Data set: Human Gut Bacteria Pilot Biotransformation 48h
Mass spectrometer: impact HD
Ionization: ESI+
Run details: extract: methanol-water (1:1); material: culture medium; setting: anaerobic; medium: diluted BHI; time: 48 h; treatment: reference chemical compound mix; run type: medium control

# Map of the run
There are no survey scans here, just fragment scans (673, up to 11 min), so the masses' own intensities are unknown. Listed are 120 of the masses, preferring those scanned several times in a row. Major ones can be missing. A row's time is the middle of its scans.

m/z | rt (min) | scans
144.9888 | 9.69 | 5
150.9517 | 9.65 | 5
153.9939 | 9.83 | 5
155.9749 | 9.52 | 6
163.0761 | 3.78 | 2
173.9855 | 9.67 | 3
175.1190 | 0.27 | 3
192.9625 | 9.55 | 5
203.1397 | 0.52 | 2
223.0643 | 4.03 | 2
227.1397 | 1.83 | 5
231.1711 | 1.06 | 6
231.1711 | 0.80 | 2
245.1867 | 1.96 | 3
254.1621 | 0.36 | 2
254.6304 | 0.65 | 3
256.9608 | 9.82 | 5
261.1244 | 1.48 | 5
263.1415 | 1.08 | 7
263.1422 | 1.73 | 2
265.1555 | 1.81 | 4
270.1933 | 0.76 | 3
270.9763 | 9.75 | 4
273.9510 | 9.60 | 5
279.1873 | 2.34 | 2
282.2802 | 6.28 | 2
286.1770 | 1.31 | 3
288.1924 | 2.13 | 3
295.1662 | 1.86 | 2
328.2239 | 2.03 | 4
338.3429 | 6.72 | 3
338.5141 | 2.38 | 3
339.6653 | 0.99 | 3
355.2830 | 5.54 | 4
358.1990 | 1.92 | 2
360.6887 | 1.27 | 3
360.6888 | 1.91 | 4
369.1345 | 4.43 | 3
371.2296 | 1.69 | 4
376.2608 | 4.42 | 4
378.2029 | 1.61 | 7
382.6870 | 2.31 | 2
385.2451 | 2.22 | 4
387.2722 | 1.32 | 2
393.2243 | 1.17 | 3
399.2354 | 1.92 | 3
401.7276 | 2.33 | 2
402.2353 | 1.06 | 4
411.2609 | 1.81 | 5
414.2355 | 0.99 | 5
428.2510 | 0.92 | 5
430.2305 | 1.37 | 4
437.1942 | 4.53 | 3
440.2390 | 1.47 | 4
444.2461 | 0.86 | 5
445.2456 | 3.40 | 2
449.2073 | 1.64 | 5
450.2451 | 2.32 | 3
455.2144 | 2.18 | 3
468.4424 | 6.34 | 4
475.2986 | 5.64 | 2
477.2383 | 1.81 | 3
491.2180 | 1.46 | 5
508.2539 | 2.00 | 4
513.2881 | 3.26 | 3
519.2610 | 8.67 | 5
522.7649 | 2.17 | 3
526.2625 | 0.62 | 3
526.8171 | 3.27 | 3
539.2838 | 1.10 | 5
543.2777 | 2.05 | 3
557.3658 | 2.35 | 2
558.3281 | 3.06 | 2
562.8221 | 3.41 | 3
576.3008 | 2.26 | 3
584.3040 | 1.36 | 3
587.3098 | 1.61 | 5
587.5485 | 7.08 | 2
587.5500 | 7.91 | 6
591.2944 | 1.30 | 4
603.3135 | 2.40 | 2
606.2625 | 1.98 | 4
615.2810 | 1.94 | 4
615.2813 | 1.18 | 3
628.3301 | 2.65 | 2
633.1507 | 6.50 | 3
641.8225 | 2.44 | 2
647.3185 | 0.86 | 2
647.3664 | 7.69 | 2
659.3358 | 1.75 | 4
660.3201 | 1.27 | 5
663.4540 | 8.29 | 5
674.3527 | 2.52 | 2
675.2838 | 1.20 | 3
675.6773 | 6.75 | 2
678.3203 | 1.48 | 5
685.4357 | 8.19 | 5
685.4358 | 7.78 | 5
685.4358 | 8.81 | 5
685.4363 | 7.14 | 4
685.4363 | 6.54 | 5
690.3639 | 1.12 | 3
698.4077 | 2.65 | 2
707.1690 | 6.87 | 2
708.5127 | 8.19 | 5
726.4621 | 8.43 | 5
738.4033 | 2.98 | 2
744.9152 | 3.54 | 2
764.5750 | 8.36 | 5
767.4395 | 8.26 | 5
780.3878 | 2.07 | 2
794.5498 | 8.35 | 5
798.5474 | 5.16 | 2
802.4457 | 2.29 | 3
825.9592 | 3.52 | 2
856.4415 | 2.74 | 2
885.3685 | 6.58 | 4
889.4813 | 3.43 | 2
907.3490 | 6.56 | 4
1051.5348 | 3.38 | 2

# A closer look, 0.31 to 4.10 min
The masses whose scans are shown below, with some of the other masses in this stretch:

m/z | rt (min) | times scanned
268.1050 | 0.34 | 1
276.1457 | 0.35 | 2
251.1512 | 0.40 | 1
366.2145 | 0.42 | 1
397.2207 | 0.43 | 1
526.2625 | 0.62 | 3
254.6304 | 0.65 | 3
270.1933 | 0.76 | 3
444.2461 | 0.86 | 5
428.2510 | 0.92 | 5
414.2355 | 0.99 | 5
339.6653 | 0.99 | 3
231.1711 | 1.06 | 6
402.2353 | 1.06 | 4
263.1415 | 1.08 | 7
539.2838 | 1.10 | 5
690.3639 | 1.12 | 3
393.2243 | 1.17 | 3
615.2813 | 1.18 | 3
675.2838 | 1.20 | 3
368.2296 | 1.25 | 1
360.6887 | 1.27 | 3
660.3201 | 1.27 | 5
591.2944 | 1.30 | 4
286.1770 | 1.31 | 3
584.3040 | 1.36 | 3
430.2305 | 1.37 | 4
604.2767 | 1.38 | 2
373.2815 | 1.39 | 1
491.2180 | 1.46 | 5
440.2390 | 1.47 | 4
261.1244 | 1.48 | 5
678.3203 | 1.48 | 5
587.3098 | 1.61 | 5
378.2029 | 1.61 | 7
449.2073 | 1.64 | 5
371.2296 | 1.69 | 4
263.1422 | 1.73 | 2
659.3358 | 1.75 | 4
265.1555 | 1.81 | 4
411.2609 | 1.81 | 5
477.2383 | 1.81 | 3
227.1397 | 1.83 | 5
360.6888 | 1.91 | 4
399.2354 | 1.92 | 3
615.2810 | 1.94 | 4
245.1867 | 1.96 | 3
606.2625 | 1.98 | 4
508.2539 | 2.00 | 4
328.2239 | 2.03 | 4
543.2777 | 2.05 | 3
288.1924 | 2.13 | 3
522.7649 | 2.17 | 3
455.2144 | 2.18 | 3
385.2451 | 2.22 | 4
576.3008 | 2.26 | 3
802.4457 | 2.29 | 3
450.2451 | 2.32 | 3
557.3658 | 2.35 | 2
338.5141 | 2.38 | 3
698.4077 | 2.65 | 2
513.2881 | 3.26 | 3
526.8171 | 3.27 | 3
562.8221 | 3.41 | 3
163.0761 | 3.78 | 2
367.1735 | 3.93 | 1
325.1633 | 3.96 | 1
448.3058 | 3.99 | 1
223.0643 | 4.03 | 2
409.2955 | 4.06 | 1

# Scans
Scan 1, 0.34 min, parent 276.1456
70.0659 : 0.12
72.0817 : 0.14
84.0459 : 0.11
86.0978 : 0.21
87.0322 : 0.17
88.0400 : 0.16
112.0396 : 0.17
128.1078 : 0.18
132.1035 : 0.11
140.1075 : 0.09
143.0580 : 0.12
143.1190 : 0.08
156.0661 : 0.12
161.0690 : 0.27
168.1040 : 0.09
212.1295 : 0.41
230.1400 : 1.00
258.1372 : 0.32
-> The ion is C12H22NO6+. Estimated probability 1.00. Class: Carboxylic acids and derivatives.
Peak assignments:
- m/z 70.0659 C4H8N+
- m/z 72.0817 C4H10N+
- m/z 88.0400 C3H6NO2+
- m/z 112.0396 C5H6NO2+
- m/z 128.1078 C7H14NO+
- m/z 140.1075 C8H14NO+
- m/z 156.0661 C7H10NO3+
- m/z 212.1295 C11H18NO3+
- m/z 230.1400 C11H20NO4+

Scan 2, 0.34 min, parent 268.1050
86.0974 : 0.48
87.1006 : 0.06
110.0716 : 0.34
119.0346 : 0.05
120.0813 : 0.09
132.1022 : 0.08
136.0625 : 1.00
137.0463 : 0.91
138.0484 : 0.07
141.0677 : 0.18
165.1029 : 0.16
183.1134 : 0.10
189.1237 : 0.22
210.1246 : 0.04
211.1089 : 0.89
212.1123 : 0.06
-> Ion C10H14N5O4+, likely [M+H]+ of C10H13N5O4; structure open. Estimated probability 0.90.
Chance of each structure for C10H13N5O4 [M+H]+:
- 0.38 Adenosine, Nc1ncnc2c1ncn2C1OC(CO)C(O)C1O
- 0.04 2-(hydroxymethyl)-5-(2-imino-1H-purin-9-yl)oxolane-3,4-diol, N=c1nc2c(c[nH]1)ncn2C1OC(CO)C(O)C1O
- 0.58 none of these
Peak assignments:
- m/z 110.0716 C5H8N3+
- m/z 119.0346 C4H7O4+
- m/z 120.0813 C8H10N+
- m/z 136.0625 C5H6N5+
- m/z 137.0463 C5H5N4O+
- m/z 165.1029 C9H13N2O+

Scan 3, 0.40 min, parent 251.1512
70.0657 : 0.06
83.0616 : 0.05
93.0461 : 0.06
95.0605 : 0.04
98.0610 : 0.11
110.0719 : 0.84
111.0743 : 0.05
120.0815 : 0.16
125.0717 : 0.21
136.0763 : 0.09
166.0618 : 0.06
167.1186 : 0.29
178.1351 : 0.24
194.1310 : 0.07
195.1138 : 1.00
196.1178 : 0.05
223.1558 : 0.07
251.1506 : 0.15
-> The ion is C12H19N4O2+. Estimated probability 0.97.
Peak assignments:
- m/z 70.0657 C4H8N+
- m/z 83.0616 C4H7N2+
- m/z 93.0461 C5H5N2+
- m/z 95.0605 C5H7N2+
- m/z 98.0610 C5H8NO+
- m/z 110.0719 C5H8N3+
- m/z 120.0815 C8H10N+
- m/z 125.0717 C6H9N2O+
- m/z 136.0763 C8H10NO+
- m/z 166.0618 C7H8N3O2+
- m/z 167.1186 C9H15N2O+
- m/z 178.1351 C10H16N3+
- m/z 195.1138 C10H15N2O2+
- m/z 223.1558 C11H19N4O+
- m/z 251.1506 C12H19N4O2+ (precursor)

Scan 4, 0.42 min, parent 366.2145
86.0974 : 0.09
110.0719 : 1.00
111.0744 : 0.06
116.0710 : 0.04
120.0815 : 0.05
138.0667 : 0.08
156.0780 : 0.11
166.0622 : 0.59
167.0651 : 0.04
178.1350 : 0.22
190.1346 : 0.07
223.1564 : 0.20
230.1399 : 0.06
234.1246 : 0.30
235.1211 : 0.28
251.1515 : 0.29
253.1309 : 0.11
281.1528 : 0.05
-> Ion C17H28N5O4+, likely [M+H]+ of C17H27N5O4; structure open. Estimated probability 0.99.
Chance of each structure for C17H27N5O4 [M+H]+:
- 0.47 CC(C)CC(N)C(=O)NC(Cc1cnc[nH]1)C(=O)N1CCCC1C(=O)O
- 0.11 CCC(C)C(N)C(=O)NC(Cc1cnc[nH]1)C(=O)N1CCCC1C(=O)O
- 0.42 none of these
Peak assignments:
- m/z 86.0974 C5H12N+
- m/z 110.0719 C5H8N3+
- m/z 116.0710 C5H10NO2+
- m/z 120.0815 C8H10N+
- m/z 138.0667 C6H8N3O+
- m/z 156.0780 C6H10N3O2+
- m/z 166.0622 C7H8N3O2+
- m/z 178.1350 C10H16N3+
- m/z 190.1346 C11H16N3+
- m/z 223.1564 C11H19N4O+
- m/z 230.1399 C11H20NO4+
- m/z 234.1246 C12H16N3O2+
- m/z 235.1211 C13H17NO3+•
- m/z 251.1515 C12H19N4O2+
- m/z 253.1309 C11H17N4O3+

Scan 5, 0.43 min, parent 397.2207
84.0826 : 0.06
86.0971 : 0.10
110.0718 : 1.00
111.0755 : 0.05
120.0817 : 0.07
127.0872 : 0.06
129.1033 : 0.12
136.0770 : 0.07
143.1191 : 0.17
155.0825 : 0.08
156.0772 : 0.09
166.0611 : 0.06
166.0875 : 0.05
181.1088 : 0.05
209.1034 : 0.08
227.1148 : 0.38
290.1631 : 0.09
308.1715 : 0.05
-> Ion C17H29N6O5+, likely [M+H]+ of C17H28N6O5; structure open. Estimated probability 0.95.
Chance of each structure for C17H28N6O5 [M+H]+:
- 0.12 CC(C)CC(NC(=O)CN)C(=O)NC(Cc1cnc[nH]1)C(=O)NC(C)C(=O)O (in silico)
- 0.10 CCC(C)C(NC(=O)CN)C(=O)NC(Cc1cnc[nH]1)C(=O)NC(C)C(=O)O (in silico)
- 0.78 none of these
Peak assignments:
- m/z 86.0971 C5H12N+
- m/z 110.0718 C5H8N3+
- m/z 120.0817 C8H10N+
- m/z 127.0872 C6H11N2O+
- m/z 129.1033 C6H13N2O+
- m/z 136.0770 C8H10NO+
- m/z 143.1191 C7H15N2O+
- m/z 155.0825 C7H11N2O2+
- m/z 156.0772 C6H10N3O2+
- m/z 166.0611 C7H8N3O2+
- m/z 166.0875 C9H12NO2+
- m/z 181.1088 C8H13N4O+
- m/z 209.1034 C9H13N4O2+
- m/z 227.1148 C9H15N4O3+
- m/z 290.1631 C14H20N5O2+

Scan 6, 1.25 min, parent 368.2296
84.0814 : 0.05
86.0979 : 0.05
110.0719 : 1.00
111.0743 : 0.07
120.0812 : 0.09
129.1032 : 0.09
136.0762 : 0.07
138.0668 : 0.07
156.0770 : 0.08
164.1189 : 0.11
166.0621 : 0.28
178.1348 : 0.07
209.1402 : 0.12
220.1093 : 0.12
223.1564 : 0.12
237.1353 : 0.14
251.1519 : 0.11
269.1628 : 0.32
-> [M+H]+ of C17H29N5O4; a weak lead is CC(C)CC(NC(=O)C(Cc1cnc[nH]1)NC(=O)C(N)C(C)C)C(=O)O or something close to it. Estimated probability 0.52.
Chance of each structure for C17H29N5O4 [M+H]+:
- 0.12 CCC(C)C(NC(=O)C(Cc1cnc[nH]1)NC(=O)C(N)C(C)C)C(=O)O
- 0.12 CC(C)CC(NC(=O)C(Cc1cnc[nH]1)NC(=O)C(N)C(C)C)C(=O)O
- 0.76 none of these
Peak assignments:
- m/z 84.0814 C5H10N+
- m/z 110.0719 C5H8N3+
- m/z 120.0812 C8H10N+
- m/z 129.1032 C6H13N2O+
- m/z 136.0762 C8H10NO+
- m/z 138.0668 C6H8N3O+
- m/z 156.0770 C6H10N3O2+
- m/z 164.1189 C9H14N3+
- m/z 166.0621 C7H8N3O2+
- m/z 178.1348 C10H16N3+
- m/z 209.1402 C10H17N4O+
- m/z 220.1093 C11H14N3O2+
- m/z 223.1564 C11H19N4O+
- m/z 237.1353 C11H17N4O2+
- m/z 251.1519 C12H19N4O2+
- m/z 269.1628 C12H21N4O3+

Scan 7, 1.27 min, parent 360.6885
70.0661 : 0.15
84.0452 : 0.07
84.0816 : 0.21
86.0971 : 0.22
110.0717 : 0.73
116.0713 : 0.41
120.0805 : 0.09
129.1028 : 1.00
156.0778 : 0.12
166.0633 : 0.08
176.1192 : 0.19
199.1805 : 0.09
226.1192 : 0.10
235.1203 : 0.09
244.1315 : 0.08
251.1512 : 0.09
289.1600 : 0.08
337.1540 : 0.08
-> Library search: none. Formula: undetermined. Low-mass fragments fit 156.0778 C6H10N3O2+, 129.1028 C6H13N2O+, 116.0713 C5H10NO2+, 110.0717 C5H8N3+, 86.0971 C5H12N+, 84.0816 C5H10N+, 84.0452 C4H6NO+. Possible markers: 110.0717 (histidine immonium), 86.0971 (leucine or isoleucine immonium), 84.0816 (lysine or pipecolate immonium).

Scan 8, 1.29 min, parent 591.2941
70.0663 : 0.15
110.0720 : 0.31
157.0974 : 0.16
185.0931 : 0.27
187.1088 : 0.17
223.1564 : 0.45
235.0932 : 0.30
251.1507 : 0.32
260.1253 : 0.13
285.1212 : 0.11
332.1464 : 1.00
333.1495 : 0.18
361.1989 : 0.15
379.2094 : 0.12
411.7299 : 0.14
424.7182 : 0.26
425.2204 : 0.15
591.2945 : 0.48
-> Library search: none. Formula: undetermined. Low-mass fragments fit 157.0974 C7H13N2O2+, 110.0720 C5H8N3+. Possible markers: 110.0720 (histidine immonium).

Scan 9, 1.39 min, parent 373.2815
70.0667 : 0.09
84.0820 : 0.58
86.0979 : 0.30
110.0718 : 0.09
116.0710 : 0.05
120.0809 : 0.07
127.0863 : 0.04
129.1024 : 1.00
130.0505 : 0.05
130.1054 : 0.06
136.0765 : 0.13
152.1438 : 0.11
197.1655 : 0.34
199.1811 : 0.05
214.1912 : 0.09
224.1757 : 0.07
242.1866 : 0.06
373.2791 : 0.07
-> [M+H]+ of C18H36N4O4; a weak lead is Lys-Ile-Leu, CCC(C)C(NC(=O)C(N)CCCCN)C(=O)NC(CC(C)C)C(=O)O or something close to it. Estimated probability 0.52.
Peak assignments:
- m/z 84.0820 C5H10N+
- m/z 110.0718 C5H8N3+
- m/z 116.0710 C5H10NO2+
- m/z 120.0809 C8H10N+
- m/z 127.0863 C6H11N2O+
- m/z 129.1024 C6H13N2O+
- m/z 130.0505 C5H8NO3+
- m/z 136.0765 C8H10NO+
- m/z 152.1438 C10H18N+
- m/z 197.1655 C11H21N2O+
- m/z 199.1811 C11H23N2O+
- m/z 224.1757 C12H22N3O+
- m/z 242.1866 C12H24N3O2+
- m/z 373.2791 C18H37N4O4+ (precursor)

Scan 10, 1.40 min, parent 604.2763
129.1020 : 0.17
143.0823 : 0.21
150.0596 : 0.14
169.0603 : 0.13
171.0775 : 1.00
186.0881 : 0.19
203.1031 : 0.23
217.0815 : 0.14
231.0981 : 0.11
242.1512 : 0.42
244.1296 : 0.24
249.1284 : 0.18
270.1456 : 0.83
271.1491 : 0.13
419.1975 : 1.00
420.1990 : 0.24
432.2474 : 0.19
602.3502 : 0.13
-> Ion C24H42N7O9S+, likely [M+H]+ of C24H41N7O9S; structure open. This scan alone may not settle the call. Estimated probability 0.87.
Chance of each structure for C24H41N7O9S [M+H]+:
- 0.15 CSCCC(NC(=O)C(NC(=O)CNC(=O)C1CC(O)CN1C(=O)C(CCC(N)=O)NC(=O)CN)C(C)C)C(=O)O (in silico)
- 0.85 none of these
Peak assignments:
- m/z 129.1020 C6H13N2O+
- m/z 143.0823 C6H11N2O2+
- m/z 150.0596 C5H12NO2S+
- m/z 169.0603 C5H7N5O2+•
- m/z 171.0775 C7H11N2O3+
- m/z 186.0881 C7H12N3O3+
- m/z 203.1031 C8H15N2O4+
- m/z 217.0815 C6H11N5O4+•
- m/z 231.0981 C9H15N2O5+
- m/z 242.1512 C11H20N3O3+
- m/z 244.1296 C10H18N3O4+
- m/z 270.1456 C12H20N3O4+
- m/z 419.1975 C17H31N4O6S+
- m/z 432.2474 C18H34N5O7+

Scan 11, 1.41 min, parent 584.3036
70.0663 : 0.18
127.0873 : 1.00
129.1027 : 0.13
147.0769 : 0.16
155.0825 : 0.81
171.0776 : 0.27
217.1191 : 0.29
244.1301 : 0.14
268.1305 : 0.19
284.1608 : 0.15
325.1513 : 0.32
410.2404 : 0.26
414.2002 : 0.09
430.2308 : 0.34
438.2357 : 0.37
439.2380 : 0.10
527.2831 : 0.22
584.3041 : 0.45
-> Ion C25H42N7O9+, likely [M+H]+ of C25H41N7O9; structure open. Estimated probability 0.81.
Peak assignments:
- m/z 70.0663 C4H8N+
- m/z 127.0873 C6H11N2O+
- m/z 129.1027 C6H13N2O+
- m/z 147.0769 C5H11N2O3+
- m/z 155.0825 C7H11N2O2+
- m/z 171.0776 C7H11N2O3+
- m/z 217.1191 C9H17N2O4+
- m/z 244.1301 C10H18N3O4+
- m/z 268.1305 C12H18N3O4+
- m/z 284.1608 C13H22N3O4+
- m/z 414.2002 C17H28N5O7+
- m/z 430.2308 C18H32N5O7+
- m/z 438.2357 C20H32N5O6+
- m/z 527.2831 C23H39N6O8+
- m/z 584.3041 C25H42N7O9+ (precursor)

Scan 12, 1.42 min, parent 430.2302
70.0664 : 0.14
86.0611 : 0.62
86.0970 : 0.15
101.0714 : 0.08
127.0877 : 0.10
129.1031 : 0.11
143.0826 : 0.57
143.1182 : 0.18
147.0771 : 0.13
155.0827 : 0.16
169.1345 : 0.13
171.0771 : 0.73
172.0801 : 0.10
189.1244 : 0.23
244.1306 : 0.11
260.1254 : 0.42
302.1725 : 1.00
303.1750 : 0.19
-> Ion C18H32N5O7+, likely [M+H]+ of C18H31N5O7; structure open. This scan alone may not settle the call. Estimated probability 0.90.
Chance of each structure for C18H31N5O7 [M+H]+:
- 0.08 CC(C)CC(NC(=O)CN)C(=O)N1CC(O)CC1C(=O)NCC(=O)NC(C)C(=O)O (in silico)
- 0.03 CCC(C)C(NC(=O)CN)C(=O)N1CC(O)CC1C(=O)NCC(=O)NC(C)C(=O)O (in silico)
- 0.89 none of these
Peak assignments:
- m/z 70.0664 C4H8N+
- m/z 86.0611 C4H8NO+
- m/z 86.0970 C5H12N+
- m/z 101.0714 C4H9N2O+
- m/z 127.0877 C6H11N2O+
- m/z 129.1031 C6H13N2O+
- m/z 143.0826 C6H11N2O2+
- m/z 143.1182 C7H15N2O+
- m/z 147.0771 C5H11N2O3+
- m/z 155.0827 C7H11N2O2+
- m/z 169.1345 C9H17N2O+
- m/z 171.0771 C7H11N2O3+
- m/z 189.1244 C8H17N2O3+
- m/z 244.1306 C10H18N3O4+
- m/z 260.1254 C10H18N3O5+
- m/z 302.1725 C13H24N3O5+

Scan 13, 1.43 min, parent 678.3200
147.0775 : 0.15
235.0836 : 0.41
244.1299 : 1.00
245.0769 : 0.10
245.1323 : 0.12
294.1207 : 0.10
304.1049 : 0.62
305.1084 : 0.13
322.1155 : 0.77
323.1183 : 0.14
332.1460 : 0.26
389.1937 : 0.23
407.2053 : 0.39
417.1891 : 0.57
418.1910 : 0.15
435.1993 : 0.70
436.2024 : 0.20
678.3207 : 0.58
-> Best ion formula, uncertain: C29H44N9O10+. Estimated probability 0.61.
Peak assignments:
- m/z 147.0775 C5H11N2O3+
- m/z 235.0836 C10H11N4O3+
- m/z 244.1299 C10H18N3O4+
- m/z 245.0769 C9H13N2O6+
- m/z 294.1207 C12H16N5O4+
- m/z 332.1460 C13H22N3O7+
- m/z 678.3207 C29H44N9O10+ (precursor)

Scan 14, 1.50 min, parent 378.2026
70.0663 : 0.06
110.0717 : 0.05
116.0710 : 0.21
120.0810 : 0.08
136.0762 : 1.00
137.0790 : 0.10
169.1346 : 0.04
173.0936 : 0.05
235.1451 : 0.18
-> Likely Tyr-Val-Pro, CC(C)C(NC(=O)C(N)Cc1ccc(O)cc1)C(=O)N1CCCC1C(=O)O or a close isomer (C19H27N3O5, [M+H]+). Estimated probability 0.77.
Peak assignments:
- m/z 70.0663 C4H8N+
- m/z 110.0717 C5H8N3+
- m/z 116.0710 C5H10NO2+
- m/z 120.0810 C8H10N+
- m/z 136.0762 C8H10NO+
- m/z 169.1346 C9H17N2O+
- m/z 173.0936 C7H13N2O3+
- m/z 235.1451 C13H19N2O2+

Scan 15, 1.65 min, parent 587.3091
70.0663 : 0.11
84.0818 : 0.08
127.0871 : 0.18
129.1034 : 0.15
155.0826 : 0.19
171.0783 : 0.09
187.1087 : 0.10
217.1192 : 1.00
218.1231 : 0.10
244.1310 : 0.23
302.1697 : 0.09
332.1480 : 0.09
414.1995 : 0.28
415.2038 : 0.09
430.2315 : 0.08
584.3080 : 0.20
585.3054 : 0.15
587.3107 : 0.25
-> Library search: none. Formula: undetermined. Low-mass fragments fit 155.0826 C7H11N2O2+, 127.0871 C6H11N2O+.

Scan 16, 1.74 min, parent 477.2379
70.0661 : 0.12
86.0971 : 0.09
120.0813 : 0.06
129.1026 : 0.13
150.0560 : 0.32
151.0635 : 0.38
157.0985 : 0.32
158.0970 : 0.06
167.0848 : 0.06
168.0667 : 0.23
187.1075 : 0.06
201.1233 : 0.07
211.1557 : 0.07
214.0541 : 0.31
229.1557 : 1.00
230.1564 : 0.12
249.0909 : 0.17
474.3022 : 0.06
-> Ion C20H37N4O7S+, likely [M+H]+ of C20H36N4O7S; structure open. Estimated probability 0.85.
Peak assignments:
- m/z 70.0661 C4H8N+
- m/z 86.0971 C5H12N+
- m/z 120.0813 C8H10N+
- m/z 129.1026 C6H13N2O+
- m/z 150.0560 C8H8NO2+
- m/z 151.0635 C8H9NO2+•
- m/z 157.0985 C7H13N2O2+
- m/z 158.0970 C11H12N+
- m/z 167.0848 C5H15N2O2S+
- m/z 168.0667 C8H10NO3+
- m/z 201.1233 C9H17N2O3+
- m/z 211.1557 C10H19N4O+
- m/z 214.0541 C9H12NO3S+
- m/z 229.1557 C11H21N2O3+
- m/z 249.0909 C9H17N2O4S+

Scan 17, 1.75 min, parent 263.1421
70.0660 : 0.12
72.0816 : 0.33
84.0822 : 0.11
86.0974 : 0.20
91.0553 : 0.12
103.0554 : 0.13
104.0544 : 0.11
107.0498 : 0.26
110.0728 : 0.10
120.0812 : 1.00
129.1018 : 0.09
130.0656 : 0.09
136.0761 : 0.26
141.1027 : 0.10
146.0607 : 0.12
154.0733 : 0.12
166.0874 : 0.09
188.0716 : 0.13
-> Best ion formula, uncertain: C11H23N2O3S+. May be an in-source fragment. Estimated probability 0.81.
Peak assignments:
- m/z 70.0660 C4H8N+
- m/z 72.0816 C4H10N+
- m/z 86.0974 C5H12N+
- m/z 91.0553 C7H7+
- m/z 103.0554 C8H7+
- m/z 107.0498 C7H7O+
- m/z 120.0812 C8H10N+
- m/z 130.0656 C9H8N+
- m/z 136.0761 C8H10NO+
- m/z 141.1027 C7H13N2O+
- m/z 166.0874 C9H12NO2+

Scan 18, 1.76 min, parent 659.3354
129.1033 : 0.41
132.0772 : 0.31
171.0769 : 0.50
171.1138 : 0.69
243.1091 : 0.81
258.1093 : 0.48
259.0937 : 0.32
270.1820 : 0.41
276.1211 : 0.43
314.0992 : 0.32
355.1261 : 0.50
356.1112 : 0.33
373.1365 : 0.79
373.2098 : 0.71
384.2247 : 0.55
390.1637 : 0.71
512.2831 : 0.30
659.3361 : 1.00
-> Ion C27H47N8O11+, likely [M+H]+ of C27H46N8O11; structure open. Estimated probability 0.86.
Chance of each structure for C27H46N8O11 [M+H]+:
- 0.16 CCC(C)C(N)C(=O)NCC(=O)NC(C(=O)NC(CC(N)=O)C(=O)NC(CCC(N)=O)C(=O)NC(CCC(=O)O)C(=O)O)C(C)C (in silico)
- 0.84 none of these
Peak assignments:
- m/z 129.1033 C6H13N2O+
- m/z 132.0772 C4H10N3O2+
- m/z 171.0769 C7H11N2O3+
- m/z 171.1138 C8H15N2O2+
- m/z 258.1093 C10H16N3O5+
- m/z 259.0937 C10H15N2O6+
- m/z 270.1820 C13H24N3O3+
- m/z 314.0992 C12H16N3O7+
- m/z 373.1365 C14H21N4O8+
- m/z 373.2098 C16H29N4O6+
- m/z 390.1637 C14H24N5O8+
- m/z 512.2831 C21H42N3O11+
- m/z 659.3361 C27H47N8O11+ (precursor)

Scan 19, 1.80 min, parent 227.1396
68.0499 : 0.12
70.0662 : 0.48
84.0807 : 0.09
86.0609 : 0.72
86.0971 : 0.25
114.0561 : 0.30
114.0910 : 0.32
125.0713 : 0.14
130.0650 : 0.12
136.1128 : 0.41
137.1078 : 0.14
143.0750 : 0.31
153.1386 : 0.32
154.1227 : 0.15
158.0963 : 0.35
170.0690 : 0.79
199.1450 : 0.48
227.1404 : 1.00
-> [M+H]+ of C11H18N2O3; a weak lead is cyclo(L-Leu-L-4-Hyp), CC(C)CC1NC(=O)C2CC(O)CN2C1=O or something close to it. Estimated probability 0.58. Class: Carboxylic acids and derivatives.
Chance of each structure for C11H18N2O3 [M+H]+:
- 0.15 cyclo(L-Leu-L-4-Hyp), CC(C)CC1NC(=O)C2CC(O)CN2C1=O
- 0.15 CC(C)CC1NC(=O)C2C(O)CCN2C1=O
- 0.05 CCC(C)C1NC(=O)C2CC(O)CN2C1=O
- 0.05 CCC(C)C1NC(=O)C2C(O)CCN2C1=O
- 0.04 cyclo(2-Hydroxy-Pro-Leu), CC(C)CC1NC(=O)C2(O)CCCN2C1=O
- 0.56 none of these
Peak assignments:
- m/z 68.0499 C4H6N+
- m/z 70.0662 C4H8N+
- m/z 84.0807 C5H10N+
- m/z 86.0609 C4H8NO+
- m/z 86.0971 C5H12N+
- m/z 114.0561 C5H8NO2+
- m/z 114.0910 C6H12NO+
- m/z 125.0713 C6H9N2O+
- m/z 130.0650 C9H8N+
- m/z 136.1128 C9H14N+
- m/z 137.1078 C8H13N2+
- m/z 153.1386 C9H17N2+
- m/z 154.1227 C9H16NO+
- m/z 170.0690 C7H10N2O3+•
- m/z 199.1450 C10H19N2O2+
- m/z 227.1404 C11H19N2O3+ (precursor)

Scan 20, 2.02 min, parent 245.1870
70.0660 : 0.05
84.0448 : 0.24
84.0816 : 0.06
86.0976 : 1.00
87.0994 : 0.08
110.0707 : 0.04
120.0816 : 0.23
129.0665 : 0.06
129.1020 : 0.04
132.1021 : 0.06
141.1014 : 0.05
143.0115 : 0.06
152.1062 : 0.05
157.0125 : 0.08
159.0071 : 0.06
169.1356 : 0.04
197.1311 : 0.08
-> Best ion formula, uncertain: C12H25N2O3+. The call may need more than this one scan. Estimated probability 0.64.
Peak assignments:
- m/z 70.0660 C4H8N+
- m/z 84.0448 C4H6NO+
- m/z 84.0816 C5H10N+
- m/z 86.0976 C5H12N+
- m/z 120.0816 C8H10N+
- m/z 129.0665 C5H9N2O2+
- m/z 129.1020 C6H13N2O+
- m/z 132.1021 C6H14NO2+

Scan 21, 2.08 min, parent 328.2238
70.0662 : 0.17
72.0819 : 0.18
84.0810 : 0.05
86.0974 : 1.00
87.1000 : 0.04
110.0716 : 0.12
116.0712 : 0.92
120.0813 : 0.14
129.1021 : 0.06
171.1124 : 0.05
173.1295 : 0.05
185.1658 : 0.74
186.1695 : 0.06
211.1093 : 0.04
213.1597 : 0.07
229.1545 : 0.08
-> Ion C16H30N3O4+, likely [M+H]+ of C16H29N3O4; structure open. Estimated probability 0.96. Class: Carboxylic acids and derivatives.
Chance of each structure for C16H29N3O4 [M+H]+:
- 0.10 Ile-Val-Pro, CCC(C)C(N)C(=O)NC(C(=O)N1CCCC1C(=O)O)C(C)C
- 0.08 Val-Ile-Pro, CCC(C)C(NC(=O)C(N)C(C)C)C(=O)N1CCCC1C(=O)O
- 0.06 Leu-Val-Pro, CC(C)CC(N)C(=O)NC(C(=O)N1CCCC1C(=O)O)C(C)C
- 0.04 Val-Leu-Pro, CC(C)CC(NC(=O)C(N)C(C)C)C(=O)N1CCCC1C(=O)O
- 0.72 none of these
Peak assignments:
- m/z 70.0662 C4H8N+
- m/z 72.0819 C4H10N+
- m/z 84.0810 C5H10N+
- m/z 86.0974 C5H12N+
- m/z 110.0716 C5H8N3+
- m/z 116.0712 C5H10NO2+
- m/z 120.0813 C8H10N+
- m/z 129.1021 C6H13N2O+
- m/z 173.1295 C8H17N2O2+
- m/z 185.1658 C10H21N2O+
- m/z 211.1093 C10H15N2O3+
- m/z 213.1597 C11H21N2O2+

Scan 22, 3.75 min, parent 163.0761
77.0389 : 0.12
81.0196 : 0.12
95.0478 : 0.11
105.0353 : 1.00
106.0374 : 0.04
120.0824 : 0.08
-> The ion is C10H11O2+. This scan alone may not settle the call. Much of the strong signal is not assigned to this ion.

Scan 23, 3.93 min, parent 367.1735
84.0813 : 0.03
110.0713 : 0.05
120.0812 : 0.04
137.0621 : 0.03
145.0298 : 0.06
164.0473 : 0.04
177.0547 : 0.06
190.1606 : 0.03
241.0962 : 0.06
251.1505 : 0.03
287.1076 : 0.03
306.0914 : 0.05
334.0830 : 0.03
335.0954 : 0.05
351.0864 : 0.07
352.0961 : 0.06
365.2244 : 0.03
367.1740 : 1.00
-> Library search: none. Formula: undetermined. Low-mass fragments fit 120.0812 C8H10N+, 110.0713 C5H8N3+, 84.0813 C5H10N+. Possible markers: 120.0812 (phenylalanine immonium), 110.0713 (histidine immonium), 84.0813 (lysine or pipecolate immonium).

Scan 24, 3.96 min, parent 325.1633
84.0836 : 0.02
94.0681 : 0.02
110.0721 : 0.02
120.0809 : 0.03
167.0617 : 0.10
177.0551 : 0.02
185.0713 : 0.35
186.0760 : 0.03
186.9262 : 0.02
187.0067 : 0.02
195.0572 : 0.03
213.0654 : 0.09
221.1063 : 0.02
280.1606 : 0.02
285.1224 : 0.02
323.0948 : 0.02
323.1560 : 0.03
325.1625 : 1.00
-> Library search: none. Formula: undetermined. Low-mass fragments fit 120.0809 C8H10N+, 110.0721 C5H8N3+.

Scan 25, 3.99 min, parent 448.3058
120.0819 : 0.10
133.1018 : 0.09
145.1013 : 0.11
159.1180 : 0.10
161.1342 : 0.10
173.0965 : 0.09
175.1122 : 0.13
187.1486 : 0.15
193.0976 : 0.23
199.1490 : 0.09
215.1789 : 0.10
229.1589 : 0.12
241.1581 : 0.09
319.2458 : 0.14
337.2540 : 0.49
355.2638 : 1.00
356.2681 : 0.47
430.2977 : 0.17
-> Ion C26H42NO5+, likely [M+H]+ of C26H41NO5; structure open. Estimated probability 0.88.
Chance of each structure for C26H41NO5 [M+H]+:
- 0.11 7-oxo-glycolithocholate, CC(CCC(=O)NCC(=O)O)C1CCC2C3C(=O)CC4CC(O)CCC4(C)C3CCC12C
- 0.06 CC(CCC(=O)NCC(=O)O)C1CCC2C3CC(=O)C4CC(O)CCC4(C)C3CCC12C (in silico)
- 0.83 none of these
Peak assignments:
- m/z 120.0819 C8H10N+
- m/z 133.1018 C10H13+
- m/z 145.1013 C11H13+
- m/z 159.1180 C12H15+
- m/z 173.0965 C12H13O+
- m/z 175.1122 C12H15O+
- m/z 187.1486 C14H19+
- m/z 199.1490 C15H19+
- m/z 229.1589 C16H21O+
- m/z 337.2540 C24H33O+
- m/z 355.2638 C24H35O2+
- m/z 430.2977 C26H40NO4+

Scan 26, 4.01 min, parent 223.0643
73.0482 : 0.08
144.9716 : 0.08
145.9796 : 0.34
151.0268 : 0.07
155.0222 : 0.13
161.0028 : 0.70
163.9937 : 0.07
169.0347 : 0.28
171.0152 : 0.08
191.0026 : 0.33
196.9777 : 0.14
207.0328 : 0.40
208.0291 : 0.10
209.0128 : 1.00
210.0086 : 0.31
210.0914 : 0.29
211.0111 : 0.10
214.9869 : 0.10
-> Likely iron adduct ion: FeC8H18NONa+. This scan alone may not settle the call. Estimated probability 0.77.

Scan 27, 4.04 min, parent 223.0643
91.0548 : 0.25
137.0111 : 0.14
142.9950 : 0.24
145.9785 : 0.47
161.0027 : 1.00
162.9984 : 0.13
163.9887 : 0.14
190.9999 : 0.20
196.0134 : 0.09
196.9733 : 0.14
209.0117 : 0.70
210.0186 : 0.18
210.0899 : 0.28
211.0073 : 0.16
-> Likely iron adduct ion: FeC8H18NONa+. This scan alone may not settle the call. Estimated probability 0.77.

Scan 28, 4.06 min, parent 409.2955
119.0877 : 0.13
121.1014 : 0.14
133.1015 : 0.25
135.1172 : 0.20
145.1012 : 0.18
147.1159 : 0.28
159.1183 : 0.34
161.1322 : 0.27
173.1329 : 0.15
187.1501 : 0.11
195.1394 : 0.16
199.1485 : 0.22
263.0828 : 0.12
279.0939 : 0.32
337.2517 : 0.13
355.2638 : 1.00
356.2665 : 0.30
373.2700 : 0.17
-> Ion C24H41O5+, likely [M+H]+ of C24H40O5; structure open. Estimated probability 0.72.
Chance of each structure for C24H40O5 [M+H]+:
- 0.09 1,3,12-Trihydroxycholan-24-oic acid, CC(CCC(=O)O)C1CCC2C3CCC4CC(O)CC(O)C4(C)C3CC(O)C12C
- 0.06 1beta,3alpha,7alpha-Trihydroxy-5beta-cholan-24-oic Acid, CC(CCC(=O)O)C1CCC2C3C(O)CC4CC(O)CC(O)C4(C)C3CCC12C
- 0.05 Muricholic acid, CC(CCC(=O)O)C1CCC2C3C(O)C(O)C4CC(O)CCC4(C)C3CCC12C
- 0.80 none of these
Peak assignments:
- m/z 121.1014 C9H13+
- m/z 133.1015 C10H13+
- m/z 135.1172 C10H15+
- m/z 145.1012 C11H13+
- m/z 159.1183 C12H15+
- m/z 161.1322 C12H17+
- m/z 173.1329 C13H17+
- m/z 195.1394 C12H19O2+
- m/z 199.1485 C15H19+
- m/z 355.2638 C24H35O2+

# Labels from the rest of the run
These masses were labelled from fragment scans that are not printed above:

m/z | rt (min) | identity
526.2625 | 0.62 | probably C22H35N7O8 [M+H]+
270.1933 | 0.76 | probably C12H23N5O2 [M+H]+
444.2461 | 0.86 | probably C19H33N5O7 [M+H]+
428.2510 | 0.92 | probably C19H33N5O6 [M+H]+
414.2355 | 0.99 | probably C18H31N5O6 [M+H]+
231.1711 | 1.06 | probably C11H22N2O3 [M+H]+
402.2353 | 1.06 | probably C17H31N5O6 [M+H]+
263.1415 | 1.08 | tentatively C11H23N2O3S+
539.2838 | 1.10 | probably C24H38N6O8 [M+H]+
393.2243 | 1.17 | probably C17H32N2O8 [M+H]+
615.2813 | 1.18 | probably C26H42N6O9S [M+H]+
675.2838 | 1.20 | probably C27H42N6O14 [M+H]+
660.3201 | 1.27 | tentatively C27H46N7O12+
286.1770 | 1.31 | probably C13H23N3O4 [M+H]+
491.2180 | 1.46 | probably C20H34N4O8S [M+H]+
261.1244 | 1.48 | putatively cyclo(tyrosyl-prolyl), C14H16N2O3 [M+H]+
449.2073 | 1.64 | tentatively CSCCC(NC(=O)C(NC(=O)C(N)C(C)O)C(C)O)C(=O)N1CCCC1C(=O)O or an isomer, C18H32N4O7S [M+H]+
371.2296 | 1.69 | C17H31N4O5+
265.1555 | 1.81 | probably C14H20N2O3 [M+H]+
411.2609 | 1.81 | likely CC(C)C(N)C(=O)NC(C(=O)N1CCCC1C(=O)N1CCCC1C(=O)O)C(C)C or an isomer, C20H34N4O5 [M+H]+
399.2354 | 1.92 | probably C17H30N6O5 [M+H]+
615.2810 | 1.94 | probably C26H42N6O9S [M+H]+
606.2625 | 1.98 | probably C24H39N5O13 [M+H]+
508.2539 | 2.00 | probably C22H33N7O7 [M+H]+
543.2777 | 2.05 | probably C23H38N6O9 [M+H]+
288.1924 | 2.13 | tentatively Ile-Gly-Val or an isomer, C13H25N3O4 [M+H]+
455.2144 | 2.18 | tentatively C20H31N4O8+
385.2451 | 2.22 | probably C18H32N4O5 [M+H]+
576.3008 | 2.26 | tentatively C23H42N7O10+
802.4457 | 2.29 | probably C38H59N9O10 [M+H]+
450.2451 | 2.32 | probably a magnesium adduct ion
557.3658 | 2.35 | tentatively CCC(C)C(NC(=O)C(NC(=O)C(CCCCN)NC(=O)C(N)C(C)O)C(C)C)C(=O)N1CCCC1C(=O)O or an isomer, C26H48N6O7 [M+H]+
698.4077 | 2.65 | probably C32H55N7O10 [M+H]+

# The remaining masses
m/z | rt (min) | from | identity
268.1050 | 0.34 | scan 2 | probably C10H13N5O4 [M+H]+
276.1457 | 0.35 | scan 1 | C12H22NO6+
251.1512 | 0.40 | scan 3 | C12H19N4O2+
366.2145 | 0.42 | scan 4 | probably C17H27N5O4 [M+H]+
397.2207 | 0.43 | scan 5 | probably C17H28N6O5 [M+H]+
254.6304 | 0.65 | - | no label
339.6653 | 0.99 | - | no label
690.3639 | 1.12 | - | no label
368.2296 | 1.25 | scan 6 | tentatively CC(C)CC(NC(=O)C(Cc1cnc[nH]1)NC(=O)C(N)C(C)C)C(=O)O or an isomer, C17H29N5O4 [M+H]+
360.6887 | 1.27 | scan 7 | no label
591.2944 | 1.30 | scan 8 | no label
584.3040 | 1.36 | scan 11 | probably C25H41N7O9 [M+H]+
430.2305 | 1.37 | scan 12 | probably C18H31N5O7 [M+H]+
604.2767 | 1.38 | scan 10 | probably C24H41N7O9S [M+H]+
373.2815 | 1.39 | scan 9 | tentatively Lys-Ile-Leu or an isomer, C18H36N4O4 [M+H]+
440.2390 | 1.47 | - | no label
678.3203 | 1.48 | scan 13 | tentatively C29H44N9O10+
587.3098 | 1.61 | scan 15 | no label
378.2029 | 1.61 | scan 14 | likely Tyr-Val-Pro or an isomer, C19H27N3O5 [M+H]+
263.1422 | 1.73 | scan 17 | tentatively C11H23N2O3S+
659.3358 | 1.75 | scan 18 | probably C27H46N8O11 [M+H]+
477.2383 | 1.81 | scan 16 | probably C20H36N4O7S [M+H]+
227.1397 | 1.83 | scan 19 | tentatively cyclo(L-Leu-L-4-Hyp) or an isomer, C11H18N2O3 [M+H]+
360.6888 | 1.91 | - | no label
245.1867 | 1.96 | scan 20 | tentatively C12H25N2O3+
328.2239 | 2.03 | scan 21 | probably C16H29N3O4 [M+H]+
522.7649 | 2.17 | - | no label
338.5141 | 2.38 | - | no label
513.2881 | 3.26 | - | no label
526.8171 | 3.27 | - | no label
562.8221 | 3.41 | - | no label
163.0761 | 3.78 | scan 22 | probably C10H11O2+ (the spectrum may be mixed)
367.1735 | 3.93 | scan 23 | no label
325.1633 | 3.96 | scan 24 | no label
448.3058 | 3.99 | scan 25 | probably C26H41NO5 [M+H]+
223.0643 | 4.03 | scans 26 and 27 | probably an iron adduct ion
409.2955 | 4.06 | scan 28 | probably C24H40O5 [M+H]+